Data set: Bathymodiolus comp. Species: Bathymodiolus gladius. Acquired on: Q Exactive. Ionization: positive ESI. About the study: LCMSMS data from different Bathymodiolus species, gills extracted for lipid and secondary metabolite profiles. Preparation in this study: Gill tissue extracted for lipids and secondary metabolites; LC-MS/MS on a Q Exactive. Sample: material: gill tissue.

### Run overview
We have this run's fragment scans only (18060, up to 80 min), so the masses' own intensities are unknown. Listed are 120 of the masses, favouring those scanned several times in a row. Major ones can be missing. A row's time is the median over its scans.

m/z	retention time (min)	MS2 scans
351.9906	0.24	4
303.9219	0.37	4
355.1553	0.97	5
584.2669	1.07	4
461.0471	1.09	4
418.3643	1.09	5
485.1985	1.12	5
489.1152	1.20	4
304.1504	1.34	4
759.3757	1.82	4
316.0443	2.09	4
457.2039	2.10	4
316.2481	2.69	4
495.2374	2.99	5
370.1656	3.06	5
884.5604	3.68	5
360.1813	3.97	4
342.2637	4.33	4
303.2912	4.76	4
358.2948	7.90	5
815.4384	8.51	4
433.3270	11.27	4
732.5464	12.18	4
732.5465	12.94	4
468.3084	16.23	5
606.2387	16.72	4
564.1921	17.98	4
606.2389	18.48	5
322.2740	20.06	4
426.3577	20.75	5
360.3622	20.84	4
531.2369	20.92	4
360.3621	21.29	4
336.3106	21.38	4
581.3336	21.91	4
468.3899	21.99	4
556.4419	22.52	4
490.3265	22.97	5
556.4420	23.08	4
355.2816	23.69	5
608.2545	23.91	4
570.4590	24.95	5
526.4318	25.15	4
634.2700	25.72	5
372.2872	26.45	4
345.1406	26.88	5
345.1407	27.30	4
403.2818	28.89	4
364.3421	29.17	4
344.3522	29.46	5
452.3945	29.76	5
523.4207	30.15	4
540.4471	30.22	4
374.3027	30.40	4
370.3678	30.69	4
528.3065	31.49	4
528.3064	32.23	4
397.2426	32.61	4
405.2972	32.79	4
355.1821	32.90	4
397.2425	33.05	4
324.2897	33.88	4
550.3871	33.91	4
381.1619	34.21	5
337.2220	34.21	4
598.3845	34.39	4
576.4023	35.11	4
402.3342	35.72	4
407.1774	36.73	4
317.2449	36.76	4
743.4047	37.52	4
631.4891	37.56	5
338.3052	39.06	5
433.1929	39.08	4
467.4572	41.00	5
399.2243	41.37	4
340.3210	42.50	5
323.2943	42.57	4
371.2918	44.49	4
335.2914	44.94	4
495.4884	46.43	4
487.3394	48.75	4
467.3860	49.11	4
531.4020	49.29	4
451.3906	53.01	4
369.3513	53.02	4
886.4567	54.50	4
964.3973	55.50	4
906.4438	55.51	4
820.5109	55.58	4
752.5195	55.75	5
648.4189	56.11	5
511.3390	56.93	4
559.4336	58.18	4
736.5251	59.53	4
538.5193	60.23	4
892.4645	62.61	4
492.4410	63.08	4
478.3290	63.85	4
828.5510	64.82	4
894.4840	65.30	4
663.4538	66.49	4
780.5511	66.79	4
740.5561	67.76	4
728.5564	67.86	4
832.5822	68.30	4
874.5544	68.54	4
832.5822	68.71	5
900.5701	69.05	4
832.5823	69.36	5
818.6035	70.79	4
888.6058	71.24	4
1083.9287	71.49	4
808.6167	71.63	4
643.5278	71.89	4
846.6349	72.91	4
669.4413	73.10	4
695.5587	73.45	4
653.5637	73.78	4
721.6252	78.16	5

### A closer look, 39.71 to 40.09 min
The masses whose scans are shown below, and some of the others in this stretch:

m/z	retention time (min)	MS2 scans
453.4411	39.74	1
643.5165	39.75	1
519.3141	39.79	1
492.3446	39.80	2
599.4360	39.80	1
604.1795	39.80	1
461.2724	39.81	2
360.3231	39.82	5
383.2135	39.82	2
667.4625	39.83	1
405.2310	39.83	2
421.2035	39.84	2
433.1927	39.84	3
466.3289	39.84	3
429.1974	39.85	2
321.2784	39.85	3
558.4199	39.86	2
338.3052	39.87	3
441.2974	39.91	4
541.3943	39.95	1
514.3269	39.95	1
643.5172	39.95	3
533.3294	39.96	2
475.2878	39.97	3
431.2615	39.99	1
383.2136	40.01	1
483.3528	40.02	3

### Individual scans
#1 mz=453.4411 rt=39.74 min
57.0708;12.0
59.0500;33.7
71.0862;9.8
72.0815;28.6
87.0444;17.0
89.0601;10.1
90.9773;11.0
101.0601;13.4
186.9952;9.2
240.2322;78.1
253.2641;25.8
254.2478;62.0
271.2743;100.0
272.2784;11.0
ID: Ion C28H57N2O2+, likely [M+H]+ of C28H56N2O2; structure open. Class: Fatty Acyls.
Peaks: m/z 271.2743 C16H35N2O+ (loss of C12H22O); m/z 254.2478 C16H32NO+ (loss of C12H25NO); m/z 253.2641 C16H33N2+; m/z 240.2322 C15H30NO+; m/z 101.0601 C5H9O2+; m/z 87.0444 C4H7O2+; m/z 72.0815 C4H10N+; m/z 71.0862 C5H11+; m/z 59.0500 C3H7O+; m/z 57.0708 C4H9+
Possible structures for C28H56N2O2 [M+H]+ (probability): CCCCCCCCCCCC(=O)NCCCN(C)C(=O)CCCCCCCCCCC (in silico), p=0.05; N-[4-(dodecanoylamino)butyl]dodecanamide, CCCCCCCCCCCC(=O)NCCCCNC(=O)CCCCCCCCCCC, p=0.05; other, p=0.90

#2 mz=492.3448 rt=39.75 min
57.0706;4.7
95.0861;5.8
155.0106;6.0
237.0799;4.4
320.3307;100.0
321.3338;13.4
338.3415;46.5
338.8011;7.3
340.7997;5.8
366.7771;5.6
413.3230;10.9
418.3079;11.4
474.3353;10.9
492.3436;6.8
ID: Ion formula C25H51NO6P+; adduct and structure open.

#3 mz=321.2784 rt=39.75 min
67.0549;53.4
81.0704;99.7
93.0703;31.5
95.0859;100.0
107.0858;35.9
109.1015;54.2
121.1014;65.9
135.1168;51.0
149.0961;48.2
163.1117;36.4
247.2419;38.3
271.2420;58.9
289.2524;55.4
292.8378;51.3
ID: Ion C21H37O2+, likely [M+H]+ of C21H36O2; structure open. Class: Fatty Acyls.
Peaks: m/z 271.2420 C20H31+; m/z 247.2419 C18H31+ (loss of C3H6O2); m/z 163.1117 C11H15O+ (loss of C10H22O); m/z 149.0961 C10H13O+ (loss of C11H24O); m/z 135.1168 C10H15+ (loss of C11H22O2); m/z 121.1014 C9H13+; m/z 109.1015 C8H13+; m/z 107.0858 C8H11+; m/z 95.0859 C7H11+; m/z 93.0703 C7H9+; m/z 81.0704 C6H9+; m/z 67.0549 C5H7+

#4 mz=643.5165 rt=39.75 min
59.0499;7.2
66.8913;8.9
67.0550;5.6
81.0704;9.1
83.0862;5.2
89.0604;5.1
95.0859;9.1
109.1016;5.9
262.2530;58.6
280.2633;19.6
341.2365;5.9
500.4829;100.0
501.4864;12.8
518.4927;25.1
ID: Tentatively CCCCCCCCCC=CCCC=CC(O)C(COP(=O)(O)CCN)NC(=O)CCCCCCCCCCCCCCC or a related isomer (C36H71N2O5P, [M+H]+). Class: Sphingolipids.
Peaks: m/z 500.4829 C34H62NO+; m/z 262.2530 C18H32N+; m/z 109.1016 C8H13+; m/z 95.0859 C7H11+; m/z 83.0862 C6H11+; m/z 81.0704 C6H9+; m/z 67.0550 C5H7+; m/z 59.0499 C3H7O+
Possible structures for C36H71N2O5P [M+H]+ (probability): CCCCCCCCCC=CCCC=CC(O)C(COP(=O)(O)CCN)NC(=O)CCCCCCCCCCCCCCC, p=0.38; other, p=0.62

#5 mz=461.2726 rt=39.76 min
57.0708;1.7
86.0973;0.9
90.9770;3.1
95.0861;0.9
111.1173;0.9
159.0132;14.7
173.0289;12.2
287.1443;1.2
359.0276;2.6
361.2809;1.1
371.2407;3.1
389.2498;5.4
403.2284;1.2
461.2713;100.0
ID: Best ion formula, uncertain: C21H42NaO9+. This spectrum alone may not be enough to confirm it.
Peaks: m/z 461.2713 C21H42NaO9+ precursor; m/z 371.2407 C18H36NaO6+ (loss of C3H6O3); m/z 111.1173 C8H15+; m/z 95.0861 C7H11+; m/z 57.0708 C4H9+
Possible structures for C21H42O9 [M+Na]+ (probability): CC(O)COC(C)COC(C)COC(C)COC(C)COC(C)COC(C)C(=O)O (in silico), p=0.05; CC(O)COC(C)COC(C)COC(C)COC(C)COC(C)COCCC(=O)O, p=0.03; CC(=O)COC(C)COC(CO)COC(C)COC(C)COC(C)COC(C)CO (in silico), p=0.03; other, p=0.89

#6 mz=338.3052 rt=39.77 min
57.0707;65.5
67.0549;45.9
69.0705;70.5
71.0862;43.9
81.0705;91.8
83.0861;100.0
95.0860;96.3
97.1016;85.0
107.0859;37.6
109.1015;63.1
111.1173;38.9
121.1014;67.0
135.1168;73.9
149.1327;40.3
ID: Comes out with scan 3, and the two masses fit one molecule, C21H36O2, as [M+H]+ there and [M+NH4]+ here. That would make the ion C21H40NO2+.
Peaks: m/z 149.1327 C11H17+ (loss of C10H23NO2); m/z 135.1168 C10H15+; m/z 121.1014 C9H13+; m/z 111.1173 C8H15+; m/z 109.1015 C8H13+; m/z 107.0859 C8H11+; m/z 97.1016 C7H13+; m/z 95.0860 C7H11+; m/z 83.0861 C6H11+; m/z 81.0705 C6H9+; m/z 71.0862 C5H11+; m/z 69.0705 C5H9+; m/z 67.0549 C5H7+; m/z 57.0707 C4H9+

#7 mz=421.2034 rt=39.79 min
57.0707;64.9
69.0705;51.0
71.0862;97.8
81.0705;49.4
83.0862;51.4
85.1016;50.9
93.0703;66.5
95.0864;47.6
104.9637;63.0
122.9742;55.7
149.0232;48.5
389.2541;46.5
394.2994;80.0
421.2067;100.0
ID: Low-mass fragments fit 93.0703 C7H9+, 85.1016 C6H13+, 83.0862 C6H11+, 81.0705 C6H9+, 71.0862 C5H11+, 69.0705 C5H9+.

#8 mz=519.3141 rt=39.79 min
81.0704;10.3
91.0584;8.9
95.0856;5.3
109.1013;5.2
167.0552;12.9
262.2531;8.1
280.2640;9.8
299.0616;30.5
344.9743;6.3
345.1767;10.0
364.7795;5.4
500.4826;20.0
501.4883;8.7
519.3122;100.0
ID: Reads as siloxane background ion. This scan alone may not settle the call.

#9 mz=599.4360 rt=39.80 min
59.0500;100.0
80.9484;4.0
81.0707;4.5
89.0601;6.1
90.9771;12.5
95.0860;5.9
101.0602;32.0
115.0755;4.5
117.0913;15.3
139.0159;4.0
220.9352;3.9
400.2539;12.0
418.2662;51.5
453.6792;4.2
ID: Tentatively CC(O)COC(C)COC(C)COC(C)COC(C)COCC(C)OCC(C)OCC(C)OCC(C)OCC(C)O or a related isomer (C30H62O11, [M+H]+). Class: Organooxygen compounds.
Peaks: m/z 117.0913 C6H13O2+; m/z 115.0755 C6H11O2+; m/z 101.0602 C5H9O2+; m/z 95.0860 C7H11+; m/z 89.0601 C4H9O2+; m/z 81.0707 C6H9+; m/z 59.0500 C3H7O+

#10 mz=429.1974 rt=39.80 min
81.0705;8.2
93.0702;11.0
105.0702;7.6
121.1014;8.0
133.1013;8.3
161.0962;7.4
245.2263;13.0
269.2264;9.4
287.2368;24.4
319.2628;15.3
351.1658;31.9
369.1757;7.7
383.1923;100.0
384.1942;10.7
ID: Candidate ion formulas, none certain: C17H33O12+ 0.34. Precursor loses CH2O2 to 383.1923. Low-mass fragments fit 161.0962 C11H13O+, 133.1013 C10H13+, 121.1014 C9H13+, 105.0702 C8H9+, 93.0702 C7H9+, 81.0705 C6H9+.

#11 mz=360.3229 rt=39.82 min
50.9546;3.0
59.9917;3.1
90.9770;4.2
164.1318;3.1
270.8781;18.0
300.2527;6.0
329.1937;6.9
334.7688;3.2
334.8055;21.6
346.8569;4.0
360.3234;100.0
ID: Ion formula C22H43NNaO+; adduct and structure open. Another ion of the same compound would help confirm this.

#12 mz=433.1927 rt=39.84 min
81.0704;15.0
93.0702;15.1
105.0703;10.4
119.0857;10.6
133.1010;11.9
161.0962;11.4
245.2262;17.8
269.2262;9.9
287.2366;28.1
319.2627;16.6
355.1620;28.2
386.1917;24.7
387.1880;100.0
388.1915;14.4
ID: Precursor loses CH2O2 to 387.1880. Low-mass fragments fit 161.0962 C11H13O+, 119.0857 C9H11+, 105.0703 C8H9+, 93.0702 C7H9+, 81.0704 C6H9+.

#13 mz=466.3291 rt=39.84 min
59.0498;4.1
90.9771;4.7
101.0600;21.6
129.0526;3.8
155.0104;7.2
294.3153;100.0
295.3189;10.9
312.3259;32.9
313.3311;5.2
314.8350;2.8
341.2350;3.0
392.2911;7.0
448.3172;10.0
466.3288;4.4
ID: Ion formula C23H49NO6P+; adduct and structure open.

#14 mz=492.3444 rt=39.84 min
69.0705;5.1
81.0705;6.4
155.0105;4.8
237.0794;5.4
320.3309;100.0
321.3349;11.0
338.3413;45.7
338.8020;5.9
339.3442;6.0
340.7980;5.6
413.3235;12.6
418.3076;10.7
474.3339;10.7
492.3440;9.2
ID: Ion formula C25H51NO6P+; adduct and structure open.

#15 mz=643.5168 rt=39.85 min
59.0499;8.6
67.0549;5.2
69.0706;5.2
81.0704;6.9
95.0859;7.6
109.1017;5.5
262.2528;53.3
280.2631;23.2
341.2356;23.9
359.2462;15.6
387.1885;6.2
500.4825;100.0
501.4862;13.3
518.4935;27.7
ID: Ion formula C36H72N2O5P+; adduct and structure open.

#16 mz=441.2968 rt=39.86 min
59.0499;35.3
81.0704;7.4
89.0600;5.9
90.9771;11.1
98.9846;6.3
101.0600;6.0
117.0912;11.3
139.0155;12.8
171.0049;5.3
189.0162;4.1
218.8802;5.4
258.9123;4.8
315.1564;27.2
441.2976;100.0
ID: Tentatively Diisononyl phthalate, CC(C)CCCCCCOC(=O)c1ccccc1C(=O)OCCCCCCC(C)C or a related isomer (C26H42O4, [M+Na]+).
Peaks: m/z 441.2976 C26H42NaO4+ precursor; m/z 189.0162 C8H6NaO4+; m/z 117.0912 C6H13O2+; m/z 101.0600 C5H9O2+; m/z 81.0704 C6H9+; m/z 59.0499 C3H7O+

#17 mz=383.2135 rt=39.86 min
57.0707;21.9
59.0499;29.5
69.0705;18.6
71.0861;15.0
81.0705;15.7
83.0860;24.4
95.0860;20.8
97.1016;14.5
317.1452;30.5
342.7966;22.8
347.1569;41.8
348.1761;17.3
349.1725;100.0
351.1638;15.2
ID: Low-mass fragments fit 97.1016 C7H13+, 95.0860 C7H11+, 83.0860 C6H11+, 81.0705 C6H9+, 71.0861 C5H11+, 69.0705 C5H9+.

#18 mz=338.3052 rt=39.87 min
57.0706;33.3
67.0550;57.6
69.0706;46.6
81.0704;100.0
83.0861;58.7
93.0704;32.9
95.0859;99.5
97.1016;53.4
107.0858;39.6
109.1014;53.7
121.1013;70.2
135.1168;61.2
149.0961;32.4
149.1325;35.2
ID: Elutes with scan 3, and the two masses fit one molecule, C21H36O2, as [M+H]+ there and [M+NH4]+ here. Likely the lipid FA 20:3 methyl ester (C21H36O2, [M+NH4]+).
Peaks: m/z 149.1325 C11H17+ (loss of C10H23NO2); m/z 149.0961 C10H13O+; m/z 135.1168 C10H15+; m/z 121.1013 C9H13+; m/z 109.1014 C8H13+; m/z 107.0858 C8H11+; m/z 97.1016 C7H13+; m/z 95.0859 C7H11+; m/z 93.0704 C7H9+; m/z 83.0861 C6H11+; m/z 81.0704 C6H9+; m/z 69.0706 C5H9+; m/z 67.0550 C5H7+; m/z 57.0706 C4H9+

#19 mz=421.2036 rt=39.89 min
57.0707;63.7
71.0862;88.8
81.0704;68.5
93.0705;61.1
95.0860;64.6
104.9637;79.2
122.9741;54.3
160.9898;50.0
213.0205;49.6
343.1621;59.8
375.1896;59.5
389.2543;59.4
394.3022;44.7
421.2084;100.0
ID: Low-mass fragments fit 95.0860 C7H11+, 93.0705 C7H9+, 81.0704 C6H9+, 71.0862 C5H11+.

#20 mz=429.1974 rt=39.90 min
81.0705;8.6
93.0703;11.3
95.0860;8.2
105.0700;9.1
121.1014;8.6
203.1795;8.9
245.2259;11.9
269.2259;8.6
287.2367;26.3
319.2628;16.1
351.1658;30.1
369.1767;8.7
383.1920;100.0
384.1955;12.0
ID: Candidate ion formulas, none certain: C17H33O12+ 0.36. Low-mass fragments fit 121.1014 C9H13+, 105.0700 C8H9+, 95.0860 C7H11+, 93.0703 C7H9+, 81.0705 C6H9+.

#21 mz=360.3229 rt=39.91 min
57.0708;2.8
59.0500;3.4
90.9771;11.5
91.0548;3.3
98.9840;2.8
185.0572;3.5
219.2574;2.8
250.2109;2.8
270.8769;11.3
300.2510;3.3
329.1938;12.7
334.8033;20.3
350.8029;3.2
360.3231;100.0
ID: Ion formula C22H43NNaO+; adduct and structure open. Another ion of the same compound would help confirm this.

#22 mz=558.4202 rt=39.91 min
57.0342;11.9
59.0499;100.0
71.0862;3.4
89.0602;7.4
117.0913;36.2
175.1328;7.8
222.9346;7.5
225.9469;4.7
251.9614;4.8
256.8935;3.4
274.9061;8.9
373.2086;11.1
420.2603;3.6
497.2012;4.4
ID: [M+NH4]+ of C27H56O10; best candidate, uncertain: PPG (9), CC(O)COC(C)COC(C)COC(C)COC(C)COC(C)COC(C)COC(C)COC(C)CO. Class: Organooxygen compounds.
Peaks: m/z 373.2086 C15H33O10+ (loss of C12H27N); m/z 175.1328 C9H19O3+; m/z 117.0913 C6H13O2+; m/z 89.0602 C4H9O2+; m/z 59.0499 C3H7O+; m/z 57.0342 C3H5O+
Possible structures for C27H56O10 [M+NH4]+ (probability): PPG (9), CC(O)COC(C)COC(C)COC(C)COC(C)COC(C)COC(C)COC(C)COC(C)CO, p=0.56; other, p=0.44

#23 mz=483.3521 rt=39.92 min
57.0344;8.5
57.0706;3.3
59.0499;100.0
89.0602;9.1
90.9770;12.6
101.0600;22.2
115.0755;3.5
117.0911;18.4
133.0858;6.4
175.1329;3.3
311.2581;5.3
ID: [M+H]+ of C24H50O9; probably PPG (8), CC(O)COC(C)COC(C)COC(C)COC(C)COC(C)COC(C)COC(C)CO or a near isomer. Class: Organooxygen compounds.
Peaks: m/z 133.0858 C6H13O3+; m/z 117.0911 C6H13O2+; m/z 101.0600 C5H9O2+; m/z 89.0602 C4H9O2+; m/z 59.0499 C3H7O+; m/z 57.0344 C3H5O+
Possible structures for C24H50O9 [M+H]+ (probability): PPG (8), CC(O)COC(C)COC(C)COC(C)COC(C)COC(C)COC(C)COC(C)CO, p=0.23; CC(O)COC(C)COC(C)COC(C)COCC(C)OCC(C)OCC(C)OCC(C)O, p=0.13; other, p=0.64

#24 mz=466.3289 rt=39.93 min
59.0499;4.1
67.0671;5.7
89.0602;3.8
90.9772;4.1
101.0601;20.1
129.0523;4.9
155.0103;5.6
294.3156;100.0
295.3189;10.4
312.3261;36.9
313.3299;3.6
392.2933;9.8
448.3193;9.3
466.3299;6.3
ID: Ion C23H49NO6P+, likely [M+H]+ of C23H48NO6P; structure open. Class: Glycerophospholipids.
Peaks: m/z 466.3299 C23H49NO6P+ precursor; m/z 448.3193 C23H47NO5P+ (loss of H2O); m/z 392.2933 C20H43NO4P+ (loss of C3H6O2); m/z 312.3261 C20H42NO+ (loss of C3H7O5P); m/z 294.3156 C20H40N+ (loss of C3H9O6P); m/z 155.0103 C3H8O5P+; m/z 101.0601 C5H9O2+; m/z 59.0499 C3H7O+

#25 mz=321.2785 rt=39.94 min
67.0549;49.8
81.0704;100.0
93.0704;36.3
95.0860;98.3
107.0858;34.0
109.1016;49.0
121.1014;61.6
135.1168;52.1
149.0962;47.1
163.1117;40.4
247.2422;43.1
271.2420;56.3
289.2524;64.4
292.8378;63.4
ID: Elutes with scan 18, and together they fit one molecule, C21H36O2, as [M+NH4]+ there and [M+H]+ here. That would make the ion C21H37O2+.
Peaks: m/z 271.2420 C20H31+; m/z 247.2422 C18H31+ (loss of C3H6O2); m/z 163.1117 C11H15O+ (loss of C10H22O); m/z 149.0962 C10H13O+ (loss of C11H24O); m/z 135.1168 C10H15+ (loss of C11H22O2); m/z 121.1014 C9H13+; m/z 109.1016 C8H13+; m/z 107.0858 C8H11+; m/z 95.0860 C7H11+; m/z 93.0704 C7H9+; m/z 81.0704 C6H9+; m/z 67.0549 C5H7+

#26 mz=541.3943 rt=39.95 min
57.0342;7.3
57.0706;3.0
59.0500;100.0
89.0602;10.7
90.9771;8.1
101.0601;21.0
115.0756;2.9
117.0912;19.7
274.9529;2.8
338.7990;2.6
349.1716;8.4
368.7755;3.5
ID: [M+H]+ of C27H56O10; best candidate, uncertain: PPG (9), CC(O)COC(C)COC(C)COC(C)COC(C)COC(C)COC(C)COC(C)COC(C)CO. Class: Organooxygen compounds.
Peaks: m/z 117.0912 C6H13O2+; m/z 101.0601 C5H9O2+; m/z 89.0602 C4H9O2+; m/z 59.0500 C3H7O+; m/z 57.0342 C3H5O+
Possible structures for C27H56O10 [M+H]+ (probability): PPG (9), CC(O)COC(C)COC(C)COC(C)COC(C)COC(C)COC(C)COC(C)COC(C)CO, p=0.63; other, p=0.37

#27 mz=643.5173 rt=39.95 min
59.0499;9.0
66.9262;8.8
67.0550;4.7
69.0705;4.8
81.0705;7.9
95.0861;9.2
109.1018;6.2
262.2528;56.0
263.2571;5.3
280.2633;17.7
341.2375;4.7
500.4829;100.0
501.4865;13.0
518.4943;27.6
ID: Tentatively CCCCCCCCCC=CCCC=CC(O)C(COP(=O)(O)CCN)NC(=O)CCCCCCCCCCCCCCC or a related isomer (C36H71N2O5P, [M+H]+). Class: Sphingolipids.
Peaks: m/z 518.4943 C34H64NO2+ (loss of C2H8NO3P); m/z 500.4829 C34H62NO+; m/z 262.2528 C18H32N+; m/z 109.1018 C8H13+; m/z 95.0861 C7H11+; m/z 81.0705 C6H9+; m/z 69.0705 C5H9+; m/z 67.0550 C5H7+; m/z 59.0499 C3H7O+
Possible structures for C36H71N2O5P [M+H]+ (probability): CCCCCCCCCC=CCCC=CC(O)C(COP(=O)(O)CCN)NC(=O)CCCCCCCCCCCCCCC, p=0.38; other, p=0.62

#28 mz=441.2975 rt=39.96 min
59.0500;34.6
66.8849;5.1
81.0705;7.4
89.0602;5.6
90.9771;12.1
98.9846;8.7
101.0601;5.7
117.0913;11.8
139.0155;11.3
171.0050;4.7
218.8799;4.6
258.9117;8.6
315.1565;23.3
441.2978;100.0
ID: Tentatively Diisononyl phthalate, CC(C)CCCCCCOC(=O)c1ccccc1C(=O)OCCCCCCC(C)C or a related isomer (C26H42O4, [M+Na]+).
Peaks: m/z 441.2978 C26H42NaO4+ precursor; m/z 117.0913 C6H13O2+; m/z 101.0601 C5H9O2+; m/z 81.0705 C6H9+; m/z 59.0500 C3H7O+

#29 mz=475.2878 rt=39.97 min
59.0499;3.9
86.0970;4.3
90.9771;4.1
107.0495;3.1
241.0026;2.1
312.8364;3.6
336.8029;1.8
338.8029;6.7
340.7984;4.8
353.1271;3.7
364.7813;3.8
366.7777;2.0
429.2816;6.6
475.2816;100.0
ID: Low-mass fragments fit 107.0495 C7H7O+, 86.0970 C5H12N+. Commonly read as 86.0970 (leucine or isoleucine immonium), though other structures fit.

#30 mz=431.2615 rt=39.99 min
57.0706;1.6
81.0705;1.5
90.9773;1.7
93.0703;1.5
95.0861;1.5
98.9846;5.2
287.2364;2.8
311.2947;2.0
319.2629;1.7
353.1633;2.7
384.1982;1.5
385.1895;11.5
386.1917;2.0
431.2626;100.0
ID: Ion formula C20H40NaO8+; adduct and structure open. Another ion of the same compound would help confirm this.

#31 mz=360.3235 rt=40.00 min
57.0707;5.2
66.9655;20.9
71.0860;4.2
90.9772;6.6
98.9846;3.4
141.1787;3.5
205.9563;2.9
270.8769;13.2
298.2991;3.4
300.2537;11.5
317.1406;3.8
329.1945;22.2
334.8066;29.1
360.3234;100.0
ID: Ion formula C22H43NNaO+; adduct and structure open. Another ion of the same compound would help confirm this.

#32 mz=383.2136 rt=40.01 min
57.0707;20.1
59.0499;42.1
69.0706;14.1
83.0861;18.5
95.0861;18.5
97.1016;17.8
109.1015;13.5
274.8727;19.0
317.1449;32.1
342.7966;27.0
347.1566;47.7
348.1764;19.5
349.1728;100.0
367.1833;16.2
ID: Low-mass fragments fit 109.1015 C8H13+, 97.1016 C7H13+, 95.0861 C7H11+, 83.0861 C6H11+, 69.0706 C5H9+.

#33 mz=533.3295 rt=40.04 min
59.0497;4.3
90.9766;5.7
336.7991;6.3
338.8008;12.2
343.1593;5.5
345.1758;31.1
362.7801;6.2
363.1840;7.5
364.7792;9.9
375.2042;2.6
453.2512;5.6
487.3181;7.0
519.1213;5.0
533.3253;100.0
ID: Low-mass fragments fit 59.0497 C3H7O+.

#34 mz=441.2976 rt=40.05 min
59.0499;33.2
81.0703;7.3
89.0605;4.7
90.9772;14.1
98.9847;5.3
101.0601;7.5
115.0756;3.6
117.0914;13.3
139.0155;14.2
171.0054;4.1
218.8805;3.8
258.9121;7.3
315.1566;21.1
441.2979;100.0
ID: Tentatively Diisononyl phthalate, CC(C)CCCCCCOC(=O)c1ccccc1C(=O)OCCCCCCC(C)C or a related isomer (C26H42O4, [M+Na]+).
Peaks: m/z 441.2979 C26H42NaO4+ precursor; m/z 117.0914 C6H13O2+; m/z 115.0756 C6H11O2+; m/z 101.0601 C5H9O2+; m/z 81.0703 C6H9+; m/z 59.0499 C3H7O+

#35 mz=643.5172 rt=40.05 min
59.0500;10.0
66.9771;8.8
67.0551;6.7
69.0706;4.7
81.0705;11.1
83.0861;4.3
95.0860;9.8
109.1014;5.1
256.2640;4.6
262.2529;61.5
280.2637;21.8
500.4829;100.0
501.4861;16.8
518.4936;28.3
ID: Tentatively CCCCCCCCCC=CCCC=CC(O)C(COP(=O)(O)CCN)NC(=O)CCCCCCCCCCCCCCC or a related isomer (C36H71N2O5P, [M+H]+). Class: Sphingolipids.
Peaks: m/z 518.4936 C34H64NO2+ (loss of C2H8NO3P); m/z 500.4829 C34H62NO+; m/z 280.2637 C18H34NO+; m/z 262.2529 C18H32N+; m/z 256.2640 C16H34NO+; m/z 109.1014 C8H13+; m/z 95.0860 C7H11+; m/z 83.0861 C6H11+; m/z 81.0705 C6H9+; m/z 69.0706 C5H9+; m/z 67.0551 C5H7+; m/z 59.0500 C3H7O+
Possible structures for C36H71N2O5P [M+H]+ (probability): CCCCCCCCCC=CCCC=CC(O)C(COP(=O)(O)CCN)NC(=O)CCCCCCCCCCCCCCC, p=0.38; other, p=0.62

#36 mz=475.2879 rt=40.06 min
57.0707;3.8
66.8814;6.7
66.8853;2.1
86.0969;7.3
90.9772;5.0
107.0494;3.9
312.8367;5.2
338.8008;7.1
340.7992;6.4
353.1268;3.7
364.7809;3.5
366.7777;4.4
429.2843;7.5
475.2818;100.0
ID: Precursor loses CH2O2 to 429.2843. Low-mass fragments fit 107.0494 C7H7O+, 86.0969 C5H12N+. Commonly read as 86.0969 (leucine or isoleucine immonium), though other structures fit.

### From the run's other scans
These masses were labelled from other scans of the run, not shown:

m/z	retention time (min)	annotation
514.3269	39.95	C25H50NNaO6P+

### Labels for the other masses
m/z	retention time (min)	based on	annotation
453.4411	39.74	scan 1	probably C28H56N2O2 [M+H]+
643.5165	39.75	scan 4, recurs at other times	tentatively CCCCCCCCCC=CCCC=CC(O)C(COP(=O)(O)CCN)NC(=O)CCCCCCCCCCCCCCC or an isomer, C36H71N2O5P [M+H]+ (perhaps background, or a peak's tail)
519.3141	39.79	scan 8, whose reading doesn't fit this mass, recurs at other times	unassigned (perhaps background, or a peak's tail)
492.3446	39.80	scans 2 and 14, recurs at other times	probably C25H51NO6P+ (perhaps background, or a peak's tail)
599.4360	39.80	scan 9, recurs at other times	tentatively CC(O)COC(C)COC(C)COC(C)COC(C)COCC(C)OCC(C)OCC(C)OCC(C)OCC(C)O or an isomer, C30H62O11 [M+H]+, usually a lab contaminant (perhaps background, or a peak's tail)
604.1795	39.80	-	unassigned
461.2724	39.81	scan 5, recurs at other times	tentatively C21H42NaO9+ (perhaps background, or a peak's tail)
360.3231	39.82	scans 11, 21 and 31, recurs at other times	probably C22H43NNaO+ (perhaps background, or a peak's tail)
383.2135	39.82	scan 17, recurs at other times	unassigned (perhaps background, or a peak's tail)
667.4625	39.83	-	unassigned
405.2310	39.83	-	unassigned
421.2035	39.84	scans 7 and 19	unassigned
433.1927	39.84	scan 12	unassigned
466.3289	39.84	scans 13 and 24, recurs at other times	probably C23H48NO6P [M+H]+ (perhaps background, or a peak's tail)
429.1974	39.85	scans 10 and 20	unassigned
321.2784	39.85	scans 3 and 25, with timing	probably [M+H]+ of the molecule that gives 338.3052 (likely FA 20:3 methyl ester)
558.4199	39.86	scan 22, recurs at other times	tentatively PPG (9), C27H56O10 [M+NH4]+, usually a lab contaminant (perhaps background, or a peak's tail)
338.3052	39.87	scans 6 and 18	likely FA 20:3 methyl ester, C21H36O2 [M+NH4]+
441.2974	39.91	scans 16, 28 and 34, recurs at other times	tentatively Diisononyl phthalate or an isomer, C26H42O4 [M+Na]+, usually a lab contaminant (perhaps background, or a peak's tail)
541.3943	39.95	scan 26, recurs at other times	tentatively PPG (9), C27H56O10 [M+H]+, usually a lab contaminant (perhaps background, or a peak's tail)
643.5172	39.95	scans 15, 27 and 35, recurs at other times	tentatively CCCCCCCCCC=CCCC=CC(O)C(COP(=O)(O)CCN)NC(=O)CCCCCCCCCCCCCCC or an isomer, C36H71N2O5P [M+H]+ (perhaps background, or a peak's tail)
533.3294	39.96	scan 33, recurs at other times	unassigned (perhaps background, or a peak's tail)
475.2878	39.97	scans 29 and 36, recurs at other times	unassigned (perhaps background, or a peak's tail)
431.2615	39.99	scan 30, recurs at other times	probably C20H40NaO8+ (perhaps background, or a peak's tail)
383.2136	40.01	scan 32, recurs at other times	unassigned (perhaps background, or a peak's tail)
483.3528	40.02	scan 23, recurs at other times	likely PPG (8) or an isomer, C24H50O9 [M+H]+, usually a lab contaminant (perhaps background, or a peak's tail)

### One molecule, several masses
- At 39.87 min, 2 masses probably come from one molecule, likely FA 20:3 methyl ester (C21H36O2): 338.3052 [M+NH4]+ and 321.2784 [M+H]+.